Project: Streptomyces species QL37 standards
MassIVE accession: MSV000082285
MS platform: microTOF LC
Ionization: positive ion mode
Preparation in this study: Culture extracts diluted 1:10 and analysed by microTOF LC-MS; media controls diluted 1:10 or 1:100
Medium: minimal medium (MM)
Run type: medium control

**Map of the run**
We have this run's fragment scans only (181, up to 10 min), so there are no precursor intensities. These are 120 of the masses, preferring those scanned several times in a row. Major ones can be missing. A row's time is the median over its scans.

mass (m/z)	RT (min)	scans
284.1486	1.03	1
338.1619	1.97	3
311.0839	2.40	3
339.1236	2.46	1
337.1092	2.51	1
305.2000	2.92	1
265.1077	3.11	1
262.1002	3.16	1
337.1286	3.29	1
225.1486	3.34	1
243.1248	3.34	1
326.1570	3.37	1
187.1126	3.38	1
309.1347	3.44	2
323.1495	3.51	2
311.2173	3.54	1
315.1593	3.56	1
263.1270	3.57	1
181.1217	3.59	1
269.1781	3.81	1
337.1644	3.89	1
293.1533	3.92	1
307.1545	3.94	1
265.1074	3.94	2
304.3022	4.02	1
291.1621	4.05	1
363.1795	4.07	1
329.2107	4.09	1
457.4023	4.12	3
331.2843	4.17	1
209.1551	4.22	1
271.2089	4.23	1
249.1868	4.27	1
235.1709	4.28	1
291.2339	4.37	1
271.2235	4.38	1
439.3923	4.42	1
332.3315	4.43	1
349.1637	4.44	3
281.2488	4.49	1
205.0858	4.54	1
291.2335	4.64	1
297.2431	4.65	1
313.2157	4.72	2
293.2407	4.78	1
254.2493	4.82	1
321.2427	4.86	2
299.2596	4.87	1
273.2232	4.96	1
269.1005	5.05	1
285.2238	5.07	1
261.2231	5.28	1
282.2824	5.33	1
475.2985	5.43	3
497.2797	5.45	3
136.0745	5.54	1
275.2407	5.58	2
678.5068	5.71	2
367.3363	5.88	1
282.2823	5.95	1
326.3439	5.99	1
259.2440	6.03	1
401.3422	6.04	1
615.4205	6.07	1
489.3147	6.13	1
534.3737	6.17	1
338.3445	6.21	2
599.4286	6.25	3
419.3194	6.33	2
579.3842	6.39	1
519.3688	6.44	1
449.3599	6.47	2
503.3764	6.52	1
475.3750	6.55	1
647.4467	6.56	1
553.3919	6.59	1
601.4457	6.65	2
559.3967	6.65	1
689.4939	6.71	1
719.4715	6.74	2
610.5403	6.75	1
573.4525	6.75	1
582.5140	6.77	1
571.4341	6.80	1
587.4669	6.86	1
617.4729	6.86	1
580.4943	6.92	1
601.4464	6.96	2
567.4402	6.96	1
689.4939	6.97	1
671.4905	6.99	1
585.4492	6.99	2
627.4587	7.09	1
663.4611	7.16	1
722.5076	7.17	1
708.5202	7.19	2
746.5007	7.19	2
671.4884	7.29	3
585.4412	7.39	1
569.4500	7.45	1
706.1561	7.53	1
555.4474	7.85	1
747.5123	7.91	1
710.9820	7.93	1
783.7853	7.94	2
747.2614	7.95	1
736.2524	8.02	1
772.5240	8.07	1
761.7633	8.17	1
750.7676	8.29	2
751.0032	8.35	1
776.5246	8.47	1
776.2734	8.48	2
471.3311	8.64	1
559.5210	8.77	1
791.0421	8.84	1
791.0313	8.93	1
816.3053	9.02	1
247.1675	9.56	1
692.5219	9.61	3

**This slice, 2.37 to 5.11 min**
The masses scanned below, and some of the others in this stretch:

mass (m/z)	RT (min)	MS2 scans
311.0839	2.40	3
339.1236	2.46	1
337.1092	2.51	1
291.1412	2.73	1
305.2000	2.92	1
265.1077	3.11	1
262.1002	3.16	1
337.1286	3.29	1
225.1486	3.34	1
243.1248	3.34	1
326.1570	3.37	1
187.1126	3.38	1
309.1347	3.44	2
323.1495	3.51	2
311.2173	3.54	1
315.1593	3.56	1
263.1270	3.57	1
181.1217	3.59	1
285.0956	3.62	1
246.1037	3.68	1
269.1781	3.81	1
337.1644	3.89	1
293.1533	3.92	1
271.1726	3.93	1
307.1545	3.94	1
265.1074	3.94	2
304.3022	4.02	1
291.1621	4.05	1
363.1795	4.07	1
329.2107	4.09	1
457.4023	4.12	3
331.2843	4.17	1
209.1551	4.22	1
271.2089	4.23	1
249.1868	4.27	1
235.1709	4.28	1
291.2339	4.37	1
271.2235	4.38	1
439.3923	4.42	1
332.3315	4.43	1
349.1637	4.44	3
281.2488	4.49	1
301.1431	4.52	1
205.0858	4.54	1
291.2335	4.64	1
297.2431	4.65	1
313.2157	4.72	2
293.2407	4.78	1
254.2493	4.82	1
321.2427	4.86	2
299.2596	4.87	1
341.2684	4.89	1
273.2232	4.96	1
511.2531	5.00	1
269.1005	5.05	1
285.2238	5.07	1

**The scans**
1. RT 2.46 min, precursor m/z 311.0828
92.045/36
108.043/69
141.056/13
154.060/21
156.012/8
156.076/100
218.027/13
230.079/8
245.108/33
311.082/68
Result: C12H14N4O4S, [M+H]+: Sulfadimethoxine or an isomer (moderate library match). COc1cc(NS(=O)(=O)c2ccc(N)cc2)nc(OC)n1. Belongs to Benzene and substituted derivatives.

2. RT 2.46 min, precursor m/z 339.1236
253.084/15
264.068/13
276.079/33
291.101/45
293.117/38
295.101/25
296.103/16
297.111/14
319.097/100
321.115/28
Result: C20H19O5+; most likely C20H18O5 as [M+H]+. No structure assigned. (p = 0.80)

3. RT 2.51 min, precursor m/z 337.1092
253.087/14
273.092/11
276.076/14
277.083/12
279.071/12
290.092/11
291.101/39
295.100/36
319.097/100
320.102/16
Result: C20H16O5, [M+H]+: 3-hydroxy-8-methoxy-3-methyl-2,4-dihydrobenzo[a]anthracene-1,7,12-trione or an isomer (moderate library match). COc1cccc2c1C(=O)c1ccc3c(c1C2=O)C(=O)CC(C)(O)C3. Class: Phenylpropanoids and polyketides > Angucyclines.

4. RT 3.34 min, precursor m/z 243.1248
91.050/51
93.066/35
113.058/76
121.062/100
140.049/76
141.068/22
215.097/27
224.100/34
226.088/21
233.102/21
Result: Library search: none. Candidate ion formulas, none certain: C13H15N4O+ 0.10.

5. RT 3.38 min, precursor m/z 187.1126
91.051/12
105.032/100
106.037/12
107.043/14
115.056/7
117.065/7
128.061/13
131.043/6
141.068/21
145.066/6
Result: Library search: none. Candidate ion formulas, none certain: C13H15O+ 0.90. Mass differences fit C2H6O to 141.068.

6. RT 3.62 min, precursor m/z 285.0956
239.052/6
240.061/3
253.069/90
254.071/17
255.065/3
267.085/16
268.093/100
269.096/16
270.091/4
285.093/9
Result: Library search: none. Candidate ion formulas, none certain: C11H18NaO7+ 0.36; C17H17O2S+ 0.33. Mass differences fit H2O to 267.085, CH4O to 253.069.

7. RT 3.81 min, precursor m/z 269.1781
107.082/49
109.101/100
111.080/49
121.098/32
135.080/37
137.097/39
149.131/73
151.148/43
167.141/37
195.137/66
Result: Composition C15H25O4+; not identified further. (p = 0.99)

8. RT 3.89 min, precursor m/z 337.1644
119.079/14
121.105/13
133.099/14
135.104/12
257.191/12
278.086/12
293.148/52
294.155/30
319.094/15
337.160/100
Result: Tentative composition C16H26NaO6+. This ion alone may not settle the call. Some main peaks are unassigned, so the spectrum may be mixed.

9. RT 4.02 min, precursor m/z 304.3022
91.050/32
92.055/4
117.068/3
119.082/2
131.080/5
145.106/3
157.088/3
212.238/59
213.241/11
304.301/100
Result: Likely Benzododecinium, CCCCCCCCCCCC[N+](C)(C)Cc1ccccc1 or a close isomer (C21H38N, [M]+). (p = 0.88) Class: Benzene and substituted derivatives. A better scan would help confirm this.

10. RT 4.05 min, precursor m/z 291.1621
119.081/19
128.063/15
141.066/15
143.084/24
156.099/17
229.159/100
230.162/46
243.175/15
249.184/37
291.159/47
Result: Tentative composition C17H23O4+.

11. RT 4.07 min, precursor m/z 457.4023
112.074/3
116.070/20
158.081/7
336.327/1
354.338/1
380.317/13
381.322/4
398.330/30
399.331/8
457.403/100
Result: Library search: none. Candidate ion formulas, none certain: C26H53N2O4+ 0.37. Low-mass fragments fit 116.070 C5H10NO2+.

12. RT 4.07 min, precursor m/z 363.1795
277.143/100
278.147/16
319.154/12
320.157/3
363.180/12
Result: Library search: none. No confident formula.

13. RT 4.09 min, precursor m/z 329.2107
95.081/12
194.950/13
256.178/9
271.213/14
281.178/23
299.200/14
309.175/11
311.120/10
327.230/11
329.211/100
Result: Tentative composition C19H30NaO3+. This ion alone may not settle the call.

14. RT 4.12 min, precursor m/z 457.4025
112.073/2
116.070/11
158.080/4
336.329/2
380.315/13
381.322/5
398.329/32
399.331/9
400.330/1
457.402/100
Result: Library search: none. Candidate ion formulas, none certain: C26H53N2O4+ 0.57. If right, neutral C26H52N2O4, [M+H]+. Mass differences fit C3H9N to 398.329. Low-mass fragments fit 116.070 C5H10NO2+.

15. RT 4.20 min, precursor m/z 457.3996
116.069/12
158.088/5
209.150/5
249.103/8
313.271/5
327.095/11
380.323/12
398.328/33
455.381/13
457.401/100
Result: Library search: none. No confident formula. Low-mass fragments fit 116.069 C5H10NO2+.

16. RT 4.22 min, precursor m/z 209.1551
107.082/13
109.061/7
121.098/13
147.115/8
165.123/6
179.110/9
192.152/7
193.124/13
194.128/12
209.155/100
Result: Tentative composition C13H21O2+.

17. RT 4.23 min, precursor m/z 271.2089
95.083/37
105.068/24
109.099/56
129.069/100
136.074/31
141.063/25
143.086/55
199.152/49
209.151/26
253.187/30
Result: Tentative composition C19H27O+. Some main peaks are unassigned, so the spectrum may be mixed.

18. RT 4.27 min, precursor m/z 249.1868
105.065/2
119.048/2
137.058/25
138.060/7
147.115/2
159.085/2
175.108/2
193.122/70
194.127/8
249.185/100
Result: Likely 3',5'-Bis(tert-butyl)-4'-hydroxyacetophenone, CC(=O)c1cc(C(C)(C)C)c(O)c(C(C)(C)C)c1 (C16H24O2, [M+H]+). (p = 0.85).
Ranked candidates for C16H24O2 [M+H]+:
- 3',5'-Bis(tert-butyl)-4'-hydroxyacetophenone, CC(=O)c1cc(C(C)(C)C)c(O)c(C(C)(C)C)c1, p=0.85
- 1-(3,5-dibutyl-4-hydroxyphenyl)ethanone, CCCCc1cc(C(C)=O)cc(CCCC)c1O, p=0.04
- something else, p=0.11

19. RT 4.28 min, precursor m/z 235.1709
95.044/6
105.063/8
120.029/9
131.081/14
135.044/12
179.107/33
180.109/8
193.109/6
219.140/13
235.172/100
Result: C15H23O2+; most likely C15H22O2 as [M+H]+. No structure assigned. (p = 0.78).
Ranked candidates for C15H22O2 [M+H]+:
- CCc1ccc(C(=O)OC(CC)C(C)C)cc1, p=0.13
- something else, p=0.87

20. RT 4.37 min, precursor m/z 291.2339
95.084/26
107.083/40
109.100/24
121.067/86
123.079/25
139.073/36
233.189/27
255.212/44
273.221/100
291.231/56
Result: Composition C19H31O2+; not identified further. (p = 0.99)

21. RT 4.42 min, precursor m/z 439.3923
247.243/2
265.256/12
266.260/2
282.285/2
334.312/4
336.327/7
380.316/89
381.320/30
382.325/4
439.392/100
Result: Tentative composition C26H51N2O3+. A better scan would help confirm this. (p = 0.74)

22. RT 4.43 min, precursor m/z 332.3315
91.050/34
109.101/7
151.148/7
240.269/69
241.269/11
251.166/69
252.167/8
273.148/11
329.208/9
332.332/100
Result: [M]+ of C23H42N; a weak lead is Benzyl-dimethyl-tetradecylammonium, CCCCCCCCCCCCCC[N+](C)(C)Cc1ccccc1 or something close to it.

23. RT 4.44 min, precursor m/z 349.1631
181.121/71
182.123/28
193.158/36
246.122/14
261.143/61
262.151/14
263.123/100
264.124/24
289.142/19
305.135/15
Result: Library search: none. No confident formula. Mass differences fit C2H4O2 to 289.142.

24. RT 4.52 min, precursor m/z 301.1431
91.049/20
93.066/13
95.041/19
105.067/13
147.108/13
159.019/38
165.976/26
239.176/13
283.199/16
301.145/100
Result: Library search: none. No confident formula.

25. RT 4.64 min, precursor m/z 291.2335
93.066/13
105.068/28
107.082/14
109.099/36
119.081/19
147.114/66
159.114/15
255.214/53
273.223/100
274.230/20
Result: Composition C19H31O2+; not identified further. (p = 1.00).
Ranked candidates for C19H30O2 [M+H]+:
- androst-5-en-3beta,17beta-diol, CC12CCC(O)CC1=CCC1C2CCC2(C)C(O)CCC12, p=0.26
- 3-Hydroxyandrostan-16-one, CC12CCC3C(CCC4CC(O)CCC43C)C1CC(=O)C2, p=0.11
- Androsterone, CC12CCC3C(CCC4CC(O)CCC43C)C1CCC2=O, p=0.11
- something else, p=0.52

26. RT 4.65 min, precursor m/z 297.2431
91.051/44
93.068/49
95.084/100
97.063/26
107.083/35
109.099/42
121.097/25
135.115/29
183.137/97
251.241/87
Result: Tentative composition C18H33O3+.

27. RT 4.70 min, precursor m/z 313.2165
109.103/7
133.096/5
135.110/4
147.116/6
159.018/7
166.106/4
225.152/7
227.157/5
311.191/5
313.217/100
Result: Composition C19H30NaO2+; not identified further. This ion alone may not settle the call.

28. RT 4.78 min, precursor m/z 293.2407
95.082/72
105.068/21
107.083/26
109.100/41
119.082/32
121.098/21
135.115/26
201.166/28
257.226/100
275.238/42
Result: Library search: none. No confident formula.

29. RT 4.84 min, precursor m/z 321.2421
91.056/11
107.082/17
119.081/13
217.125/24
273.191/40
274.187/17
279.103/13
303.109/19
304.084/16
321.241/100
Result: Tentative composition C18H34NaO3+. This ion alone may not settle the call. Some main peaks are unassigned, so the spectrum may be mixed.

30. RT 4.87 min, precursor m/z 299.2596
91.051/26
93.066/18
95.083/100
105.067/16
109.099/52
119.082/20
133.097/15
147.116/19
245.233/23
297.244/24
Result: Tentative composition C18H35O3+. Some main peaks are unassigned, so the spectrum may be mixed.

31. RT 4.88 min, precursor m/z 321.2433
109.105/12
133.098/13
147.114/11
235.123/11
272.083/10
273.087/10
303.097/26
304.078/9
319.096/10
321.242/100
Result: Tentative composition C18H34NaO3+. This ion alone may not settle the call.

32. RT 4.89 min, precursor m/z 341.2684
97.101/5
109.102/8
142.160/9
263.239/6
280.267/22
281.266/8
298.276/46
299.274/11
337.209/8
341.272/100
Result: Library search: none. No confident formula. Low-mass fragments fit 142.160 C9H20N+, 109.102 C8H13+, 97.101 C7H13+.

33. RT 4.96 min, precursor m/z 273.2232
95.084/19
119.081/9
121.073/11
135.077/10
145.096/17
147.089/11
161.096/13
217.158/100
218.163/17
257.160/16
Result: Tentative composition C19H29O+. (p = 0.86)

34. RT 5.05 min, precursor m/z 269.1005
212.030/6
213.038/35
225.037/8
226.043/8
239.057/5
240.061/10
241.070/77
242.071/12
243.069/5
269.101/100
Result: Likely 2,4-Diethyl-thioxanthen-9-one, CCc1cc(CC)c2sc3ccccc3c(=O)c2c1 (C17H16OS, [M+H]+). (p = 0.85). Class: Benzothiophenes. A better scan would help confirm this.
Ranked candidates for C17H16OS [M+H]+:
- 2,4-Diethyl-thioxanthen-9-one, CCc1cc(CC)c2sc3ccccc3c(=O)c2c1, p=0.85
- something else, p=0.15

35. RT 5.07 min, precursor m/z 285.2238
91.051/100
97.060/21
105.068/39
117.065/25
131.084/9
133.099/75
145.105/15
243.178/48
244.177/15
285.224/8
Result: Tentative composition C20H29O+. Some main peaks are unassigned, so the spectrum may be mixed.

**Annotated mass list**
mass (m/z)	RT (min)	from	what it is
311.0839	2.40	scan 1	tentatively Sulfadimethoxine or an isomer, C12H14N4O4S [M+H]+, often an added standard
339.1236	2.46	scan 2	probably C20H18O5 [M+H]+
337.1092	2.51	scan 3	tentatively 3-hydroxy-8-methoxy-3-methyl-2,4-dihydrobenzo[a]anthracene-1,7,12-trione or an isomer, C20H16O5 [M+H]+
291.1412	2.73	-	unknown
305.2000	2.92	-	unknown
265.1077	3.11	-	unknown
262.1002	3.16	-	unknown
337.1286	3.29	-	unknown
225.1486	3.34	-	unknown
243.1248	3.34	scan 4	unknown
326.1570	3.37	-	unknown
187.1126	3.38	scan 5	unknown
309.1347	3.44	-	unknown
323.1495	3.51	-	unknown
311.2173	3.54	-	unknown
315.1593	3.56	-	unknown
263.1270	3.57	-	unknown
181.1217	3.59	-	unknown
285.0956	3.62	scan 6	unknown
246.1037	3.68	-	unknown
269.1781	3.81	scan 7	C15H25O4+
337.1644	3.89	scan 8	tentatively C16H26NaO6+ (the spectrum may be mixed)
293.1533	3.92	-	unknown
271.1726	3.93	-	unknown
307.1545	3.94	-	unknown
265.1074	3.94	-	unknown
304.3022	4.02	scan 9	likely Benzododecinium or an isomer, C21H38N [M]+, usually a lab contaminant
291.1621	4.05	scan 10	tentatively C17H23O4+
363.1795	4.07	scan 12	unknown
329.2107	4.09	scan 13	tentatively C19H30NaO3+
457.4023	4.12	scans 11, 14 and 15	unknown
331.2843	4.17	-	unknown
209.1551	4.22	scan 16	tentatively C13H21O2+
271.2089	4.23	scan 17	tentatively C19H27O+ (the spectrum may be mixed)
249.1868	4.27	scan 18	likely 3',5'-Bis(tert-butyl)-4'-hydroxyacetophenone, C16H24O2 [M+H]+, usually a lab contaminant
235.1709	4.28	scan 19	probably C15H22O2 [M+H]+
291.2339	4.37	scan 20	C19H31O2+
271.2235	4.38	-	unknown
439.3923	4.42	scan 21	tentatively C26H51N2O3+
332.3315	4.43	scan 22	tentatively Benzyl-dimethyl-tetradecylammonium or an isomer, C23H42N [M]+, usually a lab contaminant
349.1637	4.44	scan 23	unknown
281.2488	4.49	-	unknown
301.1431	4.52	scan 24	unknown
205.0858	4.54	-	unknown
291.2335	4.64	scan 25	C19H31O2+
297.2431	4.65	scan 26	tentatively C18H33O3+
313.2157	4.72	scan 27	probably C19H30NaO2+
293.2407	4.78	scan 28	unknown
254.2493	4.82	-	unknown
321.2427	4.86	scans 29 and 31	tentatively C18H34NaO3+ (the spectrum may be mixed)
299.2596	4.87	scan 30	tentatively C18H35O3+ (the spectrum may be mixed)
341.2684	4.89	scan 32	unknown
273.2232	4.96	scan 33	tentatively C19H29O+
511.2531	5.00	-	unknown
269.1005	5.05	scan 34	likely 2,4-Diethyl-thioxanthen-9-one, C17H16OS [M+H]+, usually a lab contaminant
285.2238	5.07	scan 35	tentatively C20H29O+ (the spectrum may be mixed)